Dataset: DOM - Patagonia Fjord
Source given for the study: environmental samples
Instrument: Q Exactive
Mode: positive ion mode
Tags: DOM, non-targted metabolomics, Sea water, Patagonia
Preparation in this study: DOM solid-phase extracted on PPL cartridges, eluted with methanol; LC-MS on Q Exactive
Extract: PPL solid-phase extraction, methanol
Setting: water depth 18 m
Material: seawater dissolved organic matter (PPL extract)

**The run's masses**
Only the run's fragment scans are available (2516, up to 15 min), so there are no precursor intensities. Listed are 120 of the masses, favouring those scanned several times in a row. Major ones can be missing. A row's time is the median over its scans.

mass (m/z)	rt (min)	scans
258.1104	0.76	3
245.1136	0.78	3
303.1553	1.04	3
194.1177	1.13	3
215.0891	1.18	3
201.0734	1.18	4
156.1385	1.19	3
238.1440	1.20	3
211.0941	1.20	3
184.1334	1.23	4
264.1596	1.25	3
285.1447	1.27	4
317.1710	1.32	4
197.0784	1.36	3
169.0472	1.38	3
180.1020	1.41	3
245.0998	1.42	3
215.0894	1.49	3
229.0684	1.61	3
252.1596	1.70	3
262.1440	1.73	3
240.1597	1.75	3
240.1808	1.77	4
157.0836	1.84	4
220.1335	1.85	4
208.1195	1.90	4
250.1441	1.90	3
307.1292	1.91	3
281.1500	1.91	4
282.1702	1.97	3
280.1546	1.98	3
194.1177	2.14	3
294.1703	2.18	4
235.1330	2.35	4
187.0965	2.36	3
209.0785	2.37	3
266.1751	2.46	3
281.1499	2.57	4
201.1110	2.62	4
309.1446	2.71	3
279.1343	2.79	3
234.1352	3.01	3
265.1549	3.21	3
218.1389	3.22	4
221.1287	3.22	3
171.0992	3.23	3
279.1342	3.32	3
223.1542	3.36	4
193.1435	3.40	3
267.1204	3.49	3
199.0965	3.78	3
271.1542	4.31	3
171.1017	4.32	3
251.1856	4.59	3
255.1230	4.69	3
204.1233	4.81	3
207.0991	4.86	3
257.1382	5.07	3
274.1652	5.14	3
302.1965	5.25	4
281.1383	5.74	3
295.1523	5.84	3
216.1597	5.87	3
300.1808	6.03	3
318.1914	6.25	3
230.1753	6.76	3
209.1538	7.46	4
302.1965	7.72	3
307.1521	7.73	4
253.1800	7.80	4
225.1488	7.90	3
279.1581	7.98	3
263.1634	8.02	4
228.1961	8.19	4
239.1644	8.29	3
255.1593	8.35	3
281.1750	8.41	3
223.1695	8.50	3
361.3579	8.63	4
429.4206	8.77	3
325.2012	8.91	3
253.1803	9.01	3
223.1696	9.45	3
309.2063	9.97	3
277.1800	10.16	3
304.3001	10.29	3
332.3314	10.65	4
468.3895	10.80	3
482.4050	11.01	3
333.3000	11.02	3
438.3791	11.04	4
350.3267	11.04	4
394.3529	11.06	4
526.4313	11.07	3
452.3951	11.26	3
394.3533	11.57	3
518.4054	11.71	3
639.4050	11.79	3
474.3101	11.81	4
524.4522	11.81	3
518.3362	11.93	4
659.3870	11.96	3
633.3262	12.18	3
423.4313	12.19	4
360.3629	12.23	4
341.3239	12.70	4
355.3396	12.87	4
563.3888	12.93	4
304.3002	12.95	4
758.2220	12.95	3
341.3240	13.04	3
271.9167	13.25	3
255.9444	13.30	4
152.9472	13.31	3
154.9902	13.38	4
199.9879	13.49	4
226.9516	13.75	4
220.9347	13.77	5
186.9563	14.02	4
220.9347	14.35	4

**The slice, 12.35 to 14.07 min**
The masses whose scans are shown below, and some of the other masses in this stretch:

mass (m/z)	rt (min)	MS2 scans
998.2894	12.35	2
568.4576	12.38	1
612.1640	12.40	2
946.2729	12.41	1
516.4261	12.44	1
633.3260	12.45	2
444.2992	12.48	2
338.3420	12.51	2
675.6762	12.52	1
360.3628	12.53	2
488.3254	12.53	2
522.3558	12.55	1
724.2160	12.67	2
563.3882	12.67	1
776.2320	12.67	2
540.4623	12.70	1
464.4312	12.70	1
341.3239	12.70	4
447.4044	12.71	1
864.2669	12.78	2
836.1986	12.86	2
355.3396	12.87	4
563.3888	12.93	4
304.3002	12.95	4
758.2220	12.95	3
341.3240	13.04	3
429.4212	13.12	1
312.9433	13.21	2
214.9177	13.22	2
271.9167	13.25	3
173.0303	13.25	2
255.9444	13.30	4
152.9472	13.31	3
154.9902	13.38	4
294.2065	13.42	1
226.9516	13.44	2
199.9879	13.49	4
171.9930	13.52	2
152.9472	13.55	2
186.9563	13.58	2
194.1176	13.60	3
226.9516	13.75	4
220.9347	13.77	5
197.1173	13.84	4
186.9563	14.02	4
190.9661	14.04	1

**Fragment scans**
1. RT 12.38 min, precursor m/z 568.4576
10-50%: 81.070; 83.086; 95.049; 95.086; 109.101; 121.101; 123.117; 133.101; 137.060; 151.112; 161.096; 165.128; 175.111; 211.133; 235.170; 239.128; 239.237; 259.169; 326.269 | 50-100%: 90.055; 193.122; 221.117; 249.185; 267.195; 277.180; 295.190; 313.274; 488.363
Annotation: Composition C33H62NO6+; not identified further. Estimated probability 0.99.
Peaks:
  326.269 C19H36NO3+
  313.274 C19H37O3+
  295.190 C17H27O4+
  277.180 C17H25O3+
  267.195 C16H27O3+
  259.169 C17H23O2+
  249.185 C16H25O2+
  239.237 C16H31O+
  239.128 C13H19O4+
  235.170 C15H23O2+
  221.117 C13H17O3+
  211.133 C12H19O3+
  193.122 C12H17O2+
  175.111 C12H15O+
  165.128 C11H17O+
  161.096 C11H13O+
  151.112 C10H15O+
  137.060 C8H9O2+
  123.117 C9H15+
  109.101 C8H13+
  95.086 C7H11+
  95.049 C6H7O+
  83.086 C6H11+
  81.070 C6H9+

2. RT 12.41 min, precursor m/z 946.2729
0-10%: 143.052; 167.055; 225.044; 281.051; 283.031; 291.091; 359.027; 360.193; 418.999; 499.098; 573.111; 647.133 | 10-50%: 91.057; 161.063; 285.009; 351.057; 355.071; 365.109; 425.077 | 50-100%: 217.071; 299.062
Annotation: Reads as siloxane background ion. Estimated probability 0.95.

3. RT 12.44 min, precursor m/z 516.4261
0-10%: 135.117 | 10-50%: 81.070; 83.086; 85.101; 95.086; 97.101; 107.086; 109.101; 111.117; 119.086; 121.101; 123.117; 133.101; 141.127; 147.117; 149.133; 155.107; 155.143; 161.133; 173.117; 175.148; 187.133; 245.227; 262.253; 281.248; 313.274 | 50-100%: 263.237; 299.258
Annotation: Composition C29H58NO6+; not identified further. Estimated probability 0.97.
Peaks:
  313.274 C19H37O3+
  299.258 C18H35O3+
  281.248 C18H33O2+
  263.237 C18H31O+
  262.253 C18H32N+
  245.227 C18H29+
  187.133 C10H19O3+
  175.148 C13H19+
  173.117 C9H17O3+
  161.133 C12H17+
  155.143 C10H19O+
  155.107 C9H15O2+
  149.133 C11H17+
  147.117 C11H15+
  141.127 C9H17O+
  135.117 C10H15+
  123.117 C9H15+
  119.086 C9H11+
  111.117 C8H15+
  109.101 C8H13+
  107.086 C8H11+
  97.101 C7H13+
  95.086 C7H11+
  85.101 C6H13+
  83.086 C6H11+
  81.070 C6H9+

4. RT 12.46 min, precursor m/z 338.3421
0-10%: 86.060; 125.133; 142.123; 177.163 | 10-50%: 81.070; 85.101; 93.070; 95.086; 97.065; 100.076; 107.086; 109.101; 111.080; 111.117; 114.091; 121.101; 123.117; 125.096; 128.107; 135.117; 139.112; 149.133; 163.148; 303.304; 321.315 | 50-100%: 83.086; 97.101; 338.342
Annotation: Composition C22H44NO+; not identified further. Estimated probability 1.00. Class: Fatty Acyls. May be an in-source fragment.
Peaks:
  338.342 C22H44NO+ precursor
  321.315 C22H41O+
  303.304 C22H39+
  177.163 C13H21+
  163.148 C12H19+
  149.133 C11H17+
  142.123 C8H16NO+
  139.112 C9H15O+
  135.117 C10H15+
  128.107 C7H14NO+
  125.133 C9H17+
  125.096 C8H13O+
  123.117 C9H15+
  114.091 C6H12NO+
  111.117 C8H15+
  111.080 C7H11O+
  109.101 C8H13+
  107.086 C8H11+
  100.076 C5H10NO+
  97.101 C7H13+
  97.065 C6H9O+
  95.086 C7H11+
  93.070 C7H9+
  86.060 C4H8NO+
  85.101 C6H13+
  83.086 C6H11+
  81.070 C6H9+

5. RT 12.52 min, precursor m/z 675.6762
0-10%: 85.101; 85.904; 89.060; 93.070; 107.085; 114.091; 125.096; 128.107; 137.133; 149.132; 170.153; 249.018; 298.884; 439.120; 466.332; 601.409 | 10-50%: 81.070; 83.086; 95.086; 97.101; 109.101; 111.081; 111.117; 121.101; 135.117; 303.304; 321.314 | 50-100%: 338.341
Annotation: Composition C44H87N2O2+; not identified further. Estimated probability 0.99.
Peaks:
  338.341 C22H44NO+
  321.314 C22H41O+
  303.304 C22H39+
  170.153 C10H20NO+
  149.132 C11H17+
  137.133 C10H17+
  135.117 C10H15+
  128.107 C7H14NO+
  125.096 C8H13O+
  114.091 C6H12NO+
  111.117 C8H15+
  111.081 C7H11O+
  109.101 C8H13+
  107.085 C8H11+
  97.101 C7H13+
  95.086 C7H11+
  93.070 C7H9+
  85.101 C6H13+
  83.086 C6H11+
  81.070 C6H9+

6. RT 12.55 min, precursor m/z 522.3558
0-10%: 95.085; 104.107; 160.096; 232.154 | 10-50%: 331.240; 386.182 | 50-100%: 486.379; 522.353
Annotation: Precursor loses HCl to 486.379. Low-mass fragments fit 160.096 C7H14NO3+.

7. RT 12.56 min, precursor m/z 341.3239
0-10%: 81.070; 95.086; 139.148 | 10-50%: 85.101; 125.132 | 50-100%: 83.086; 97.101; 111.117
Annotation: Likely formula C22H44S ([M+H]+, ion C22H45S+). Estimated probability 0.84.
Peaks:
  139.148 C10H19+
  125.132 C9H17+
  111.117 C8H15+
  97.101 C7H13+
  95.086 C7H11+
  85.101 C6H13+
  83.086 C6H11+
  81.070 C6H9+

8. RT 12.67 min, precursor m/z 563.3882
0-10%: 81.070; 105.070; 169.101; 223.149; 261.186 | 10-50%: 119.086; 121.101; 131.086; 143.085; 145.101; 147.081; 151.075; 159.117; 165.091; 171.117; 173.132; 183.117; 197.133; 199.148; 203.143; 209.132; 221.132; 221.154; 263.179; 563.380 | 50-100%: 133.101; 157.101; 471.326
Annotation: Likely formula C40H50O2 ([M+H]+, ion C40H51O2+). Estimated probability 0.80.
Peaks:
  471.326 C33H43O2+
  263.179 C20H23+
  261.186 C17H25O2+
  223.149 C17H19+
  221.154 C14H21O2+
  221.132 C17H17+
  209.132 C16H17+
  203.143 C14H19O+
  199.148 C15H19+
  197.133 C15H17+
  183.117 C14H15+
  173.132 C13H17+
  171.117 C13H15+
  169.101 C13H13+
  165.091 C10H13O2+
  159.117 C12H15+
  157.101 C12H13+
  151.075 C9H11O2+
  147.081 C10H11O+
  145.101 C11H13+
  143.085 C11H11+
  131.086 C10H11+
  119.086 C9H11+
  105.070 C8H9+
  81.070 C6H9+

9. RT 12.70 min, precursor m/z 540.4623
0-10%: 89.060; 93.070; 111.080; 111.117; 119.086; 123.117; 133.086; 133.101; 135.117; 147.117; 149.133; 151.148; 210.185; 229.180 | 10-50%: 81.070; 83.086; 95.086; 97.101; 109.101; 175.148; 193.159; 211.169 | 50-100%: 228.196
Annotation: Tentative composition C32H62NO5+. Estimated probability 0.76.
Peaks:
  229.180 C13H25O3+
  228.196 C13H26NO2+
  211.169 C13H23O2+
  210.185 C13H24NO+
  193.159 C13H21O+
  175.148 C13H19+
  151.148 C11H19+
  149.133 C11H17+
  147.117 C11H15+
  135.117 C10H15+
  123.117 C9H15+
  119.086 C9H11+
  111.117 C8H15+
  111.080 C7H11O+
  109.101 C8H13+
  97.101 C7H13+
  95.086 C7H11+
  93.070 C7H9+
  83.086 C6H11+
  81.070 C6H9+

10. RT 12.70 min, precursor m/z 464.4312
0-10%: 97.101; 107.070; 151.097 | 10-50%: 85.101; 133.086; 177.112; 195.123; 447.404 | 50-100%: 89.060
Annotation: [M+NH4]+ of C26H54O5; a weak lead is 2-[2-[2-(2-octadecoxyethoxy)ethoxy]ethoxy]ethanol, CCCCCCCCCCCCCCCCCCOCCOCCOCCOCCO or something close to it. Estimated probability 0.69. Class: Organooxygen compounds.
Peaks:
  447.404 C26H55O5+
  195.123 C8H19O5+
  151.097 C6H15O4+
  107.070 C4H11O3+
  97.101 C7H13+
  85.101 C6H13+

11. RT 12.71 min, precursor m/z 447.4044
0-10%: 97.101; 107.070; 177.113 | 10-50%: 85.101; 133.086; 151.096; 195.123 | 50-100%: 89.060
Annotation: Comes out with scan 10, and together they fit one molecule, C26H54O5, as [M+NH4]+ there and [M+H]+ here. So this ion is probably C26H55O5+.
Peaks:
  195.123 C8H19O5+
  151.096 C6H15O4+
  107.070 C4H11O3+
  97.101 C7H13+
  85.101 C6H13+

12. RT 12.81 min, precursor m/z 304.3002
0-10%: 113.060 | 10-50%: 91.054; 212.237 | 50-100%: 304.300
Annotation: [M]+ of C21H38N: Benzododecinium, CCCCCCCCCCCC[N+](C)(C)Cc1ccccc1, or an isomer much like it. Estimated probability 0.96. Class: Benzene and substituted derivatives.
Peaks:
  304.300 C21H38N+ precursor
  212.237 C14H30N+
  91.054 C7H7+
Candidates for C21H38N [M]+, with the chance of each:
  48% Benzododecinium, CCCCCCCCCCCC[N+](C)(C)Cc1ccccc1
  52% other

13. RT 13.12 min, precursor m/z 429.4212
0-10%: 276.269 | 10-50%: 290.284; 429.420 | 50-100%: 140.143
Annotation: Likely formula C29H52N2 ([M+H]+, ion C29H53N2+). Estimated probability 0.96.
Peaks:
  429.420 C29H53N2+ precursor
  290.284 C20H36N+
  276.269 C19H34N+
  140.143 C9H18N+
Candidates for C29H52N2 [M+H]+, with the chance of each:
  43% CC(C)=CCNCCCCN(CC=C(C)C)CC1C(C)=CCC2C(C)(C)CCCC12C
  57% other

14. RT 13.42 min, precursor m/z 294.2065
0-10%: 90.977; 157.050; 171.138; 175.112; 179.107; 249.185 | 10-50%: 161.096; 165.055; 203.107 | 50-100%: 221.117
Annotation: Composition C17H28NO3+; not identified further. Estimated probability 1.00.
Peaks:
  249.185 C16H25O2+
  221.117 C13H17O3+
  179.107 C11H15O2+
  175.112 C12H15O+
  171.138 C10H19O2+
  165.055 C9H9O3+
  161.096 C11H13O+

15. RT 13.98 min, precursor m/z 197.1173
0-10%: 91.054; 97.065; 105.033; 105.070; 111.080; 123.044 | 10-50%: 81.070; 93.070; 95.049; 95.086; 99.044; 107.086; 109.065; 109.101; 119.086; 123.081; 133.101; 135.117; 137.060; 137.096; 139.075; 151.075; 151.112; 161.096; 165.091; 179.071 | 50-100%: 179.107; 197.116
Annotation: [M+H]+ of C11H16O3; probably Loliolide, CC1(C)CC(O)CC2(C)OC(=O)C=C12 or a near isomer. Estimated probability 0.77.
Peaks:
  197.116 C11H17O3+ precursor
  179.107 C11H15O2+
  165.091 C10H13O2+
  161.096 C11H13O+
  151.112 C10H15O+
  151.075 C9H11O2+
  139.075 C8H11O2+
  137.096 C9H13O+
  137.060 C8H9O2+
  135.117 C10H15+
  123.044 C7H7O2+
  119.086 C9H11+
  111.080 C7H11O+
  109.101 C8H13+
  109.065 C7H9O+
  107.086 C8H11+
  105.070 C8H9+
  105.033 C7H5O+
  99.044 C5H7O2+
  97.065 C6H9O+
  95.086 C7H11+
  95.049 C6H7O+
  93.070 C7H9+
  91.054 C7H7+
  81.070 C6H9+
Candidates for C11H16O3 [M+H]+, with the chance of each:
  40% Loliolide, CC1(C)CC(O)CC2(C)OC(=O)C=C12
  60% other

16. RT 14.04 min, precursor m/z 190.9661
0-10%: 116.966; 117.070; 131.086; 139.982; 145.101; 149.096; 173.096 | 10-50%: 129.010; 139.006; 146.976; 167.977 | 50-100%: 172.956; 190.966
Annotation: Likely formula C7H4Cl2O2 ([M+H]+, ion C7H5Cl2O2+). Estimated probability 0.97.
Peaks:
  190.966 C7H5Cl2O2+ precursor
  172.956 C7H3Cl2O+
  146.976 C6H5Cl2+
Candidates for C7H4Cl2O2 [M+H]+, with the chance of each:
  38% 2,4-Dichlorobenzoic acid, O=C(O)c1ccc(Cl)cc1Cl
  10% 2,6-dichlorobenzoic acid, O=C(O)c1c(Cl)cccc1Cl
  9% 2,5-dichlorobenzoic acid, O=C(O)c1cc(Cl)ccc1Cl
  5% 3,4-dichlorobenzoic acid, O=C(O)c1ccc(Cl)c(Cl)c1
  5% 2,3-dichlorobenzoic acid, O=C(O)c1cccc(Cl)c1Cl
  33% other

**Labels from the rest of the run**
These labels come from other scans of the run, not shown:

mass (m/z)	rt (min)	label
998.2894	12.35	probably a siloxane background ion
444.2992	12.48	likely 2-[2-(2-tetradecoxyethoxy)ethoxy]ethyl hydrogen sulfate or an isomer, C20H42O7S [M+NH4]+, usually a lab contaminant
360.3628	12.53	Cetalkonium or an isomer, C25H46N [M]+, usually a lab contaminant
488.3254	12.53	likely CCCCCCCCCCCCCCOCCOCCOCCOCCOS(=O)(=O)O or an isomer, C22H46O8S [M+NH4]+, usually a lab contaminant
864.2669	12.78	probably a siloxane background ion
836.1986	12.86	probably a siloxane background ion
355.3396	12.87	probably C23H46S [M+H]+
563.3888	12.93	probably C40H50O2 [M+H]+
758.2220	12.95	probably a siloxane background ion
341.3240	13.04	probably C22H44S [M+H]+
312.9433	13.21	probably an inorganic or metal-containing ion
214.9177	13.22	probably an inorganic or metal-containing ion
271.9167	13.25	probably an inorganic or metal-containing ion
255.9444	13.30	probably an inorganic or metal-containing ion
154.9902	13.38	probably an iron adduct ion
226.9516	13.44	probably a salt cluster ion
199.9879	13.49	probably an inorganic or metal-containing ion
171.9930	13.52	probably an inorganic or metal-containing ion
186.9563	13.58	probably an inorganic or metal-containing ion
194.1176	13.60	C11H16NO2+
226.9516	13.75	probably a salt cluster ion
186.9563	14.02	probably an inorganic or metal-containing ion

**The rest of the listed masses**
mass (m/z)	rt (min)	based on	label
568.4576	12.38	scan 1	C33H62NO6+
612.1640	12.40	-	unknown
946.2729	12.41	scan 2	probably a siloxane background ion
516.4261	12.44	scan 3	C29H58NO6+
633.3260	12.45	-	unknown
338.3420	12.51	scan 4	C22H44NO+
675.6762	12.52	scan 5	C44H87N2O2+
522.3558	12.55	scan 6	unknown
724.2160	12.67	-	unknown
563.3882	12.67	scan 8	probably C40H50O2 [M+H]+
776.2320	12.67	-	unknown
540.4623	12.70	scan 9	tentatively C32H62NO5+
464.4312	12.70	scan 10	tentatively 2-[2-[2-(2-octadecoxyethoxy)ethoxy]ethoxy]ethanol or an isomer, C26H54O5 [M+NH4]+, usually a lab contaminant
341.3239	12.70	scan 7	probably C22H44S [M+H]+
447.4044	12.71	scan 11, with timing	probably [M+H]+ of the molecule that gives 464.4312 (C26H54O5), usually a lab contaminant
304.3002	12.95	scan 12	Benzododecinium or an isomer, C21H38N [M]+, usually a lab contaminant
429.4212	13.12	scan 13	probably C29H52N2 [M+H]+
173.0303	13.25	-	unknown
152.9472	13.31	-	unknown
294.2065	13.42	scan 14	C17H28NO3+
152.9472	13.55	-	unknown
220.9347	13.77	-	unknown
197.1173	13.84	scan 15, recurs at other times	likely Loliolide or an isomer, C11H16O3 [M+H]+ (perhaps background, or a peak's tail)
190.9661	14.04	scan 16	probably C7H4Cl2O2 [M+H]+

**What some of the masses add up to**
- At 12.70 min, 2 masses probably come from one molecule, tentatively 2-[2-[2-(2-octadecoxyethoxy)ethoxy]ethoxy]ethanol or an isomer (C26H54O5), usually a lab contaminant: 464.4312 [M+NH4]+ and 447.4044 [M+H]+.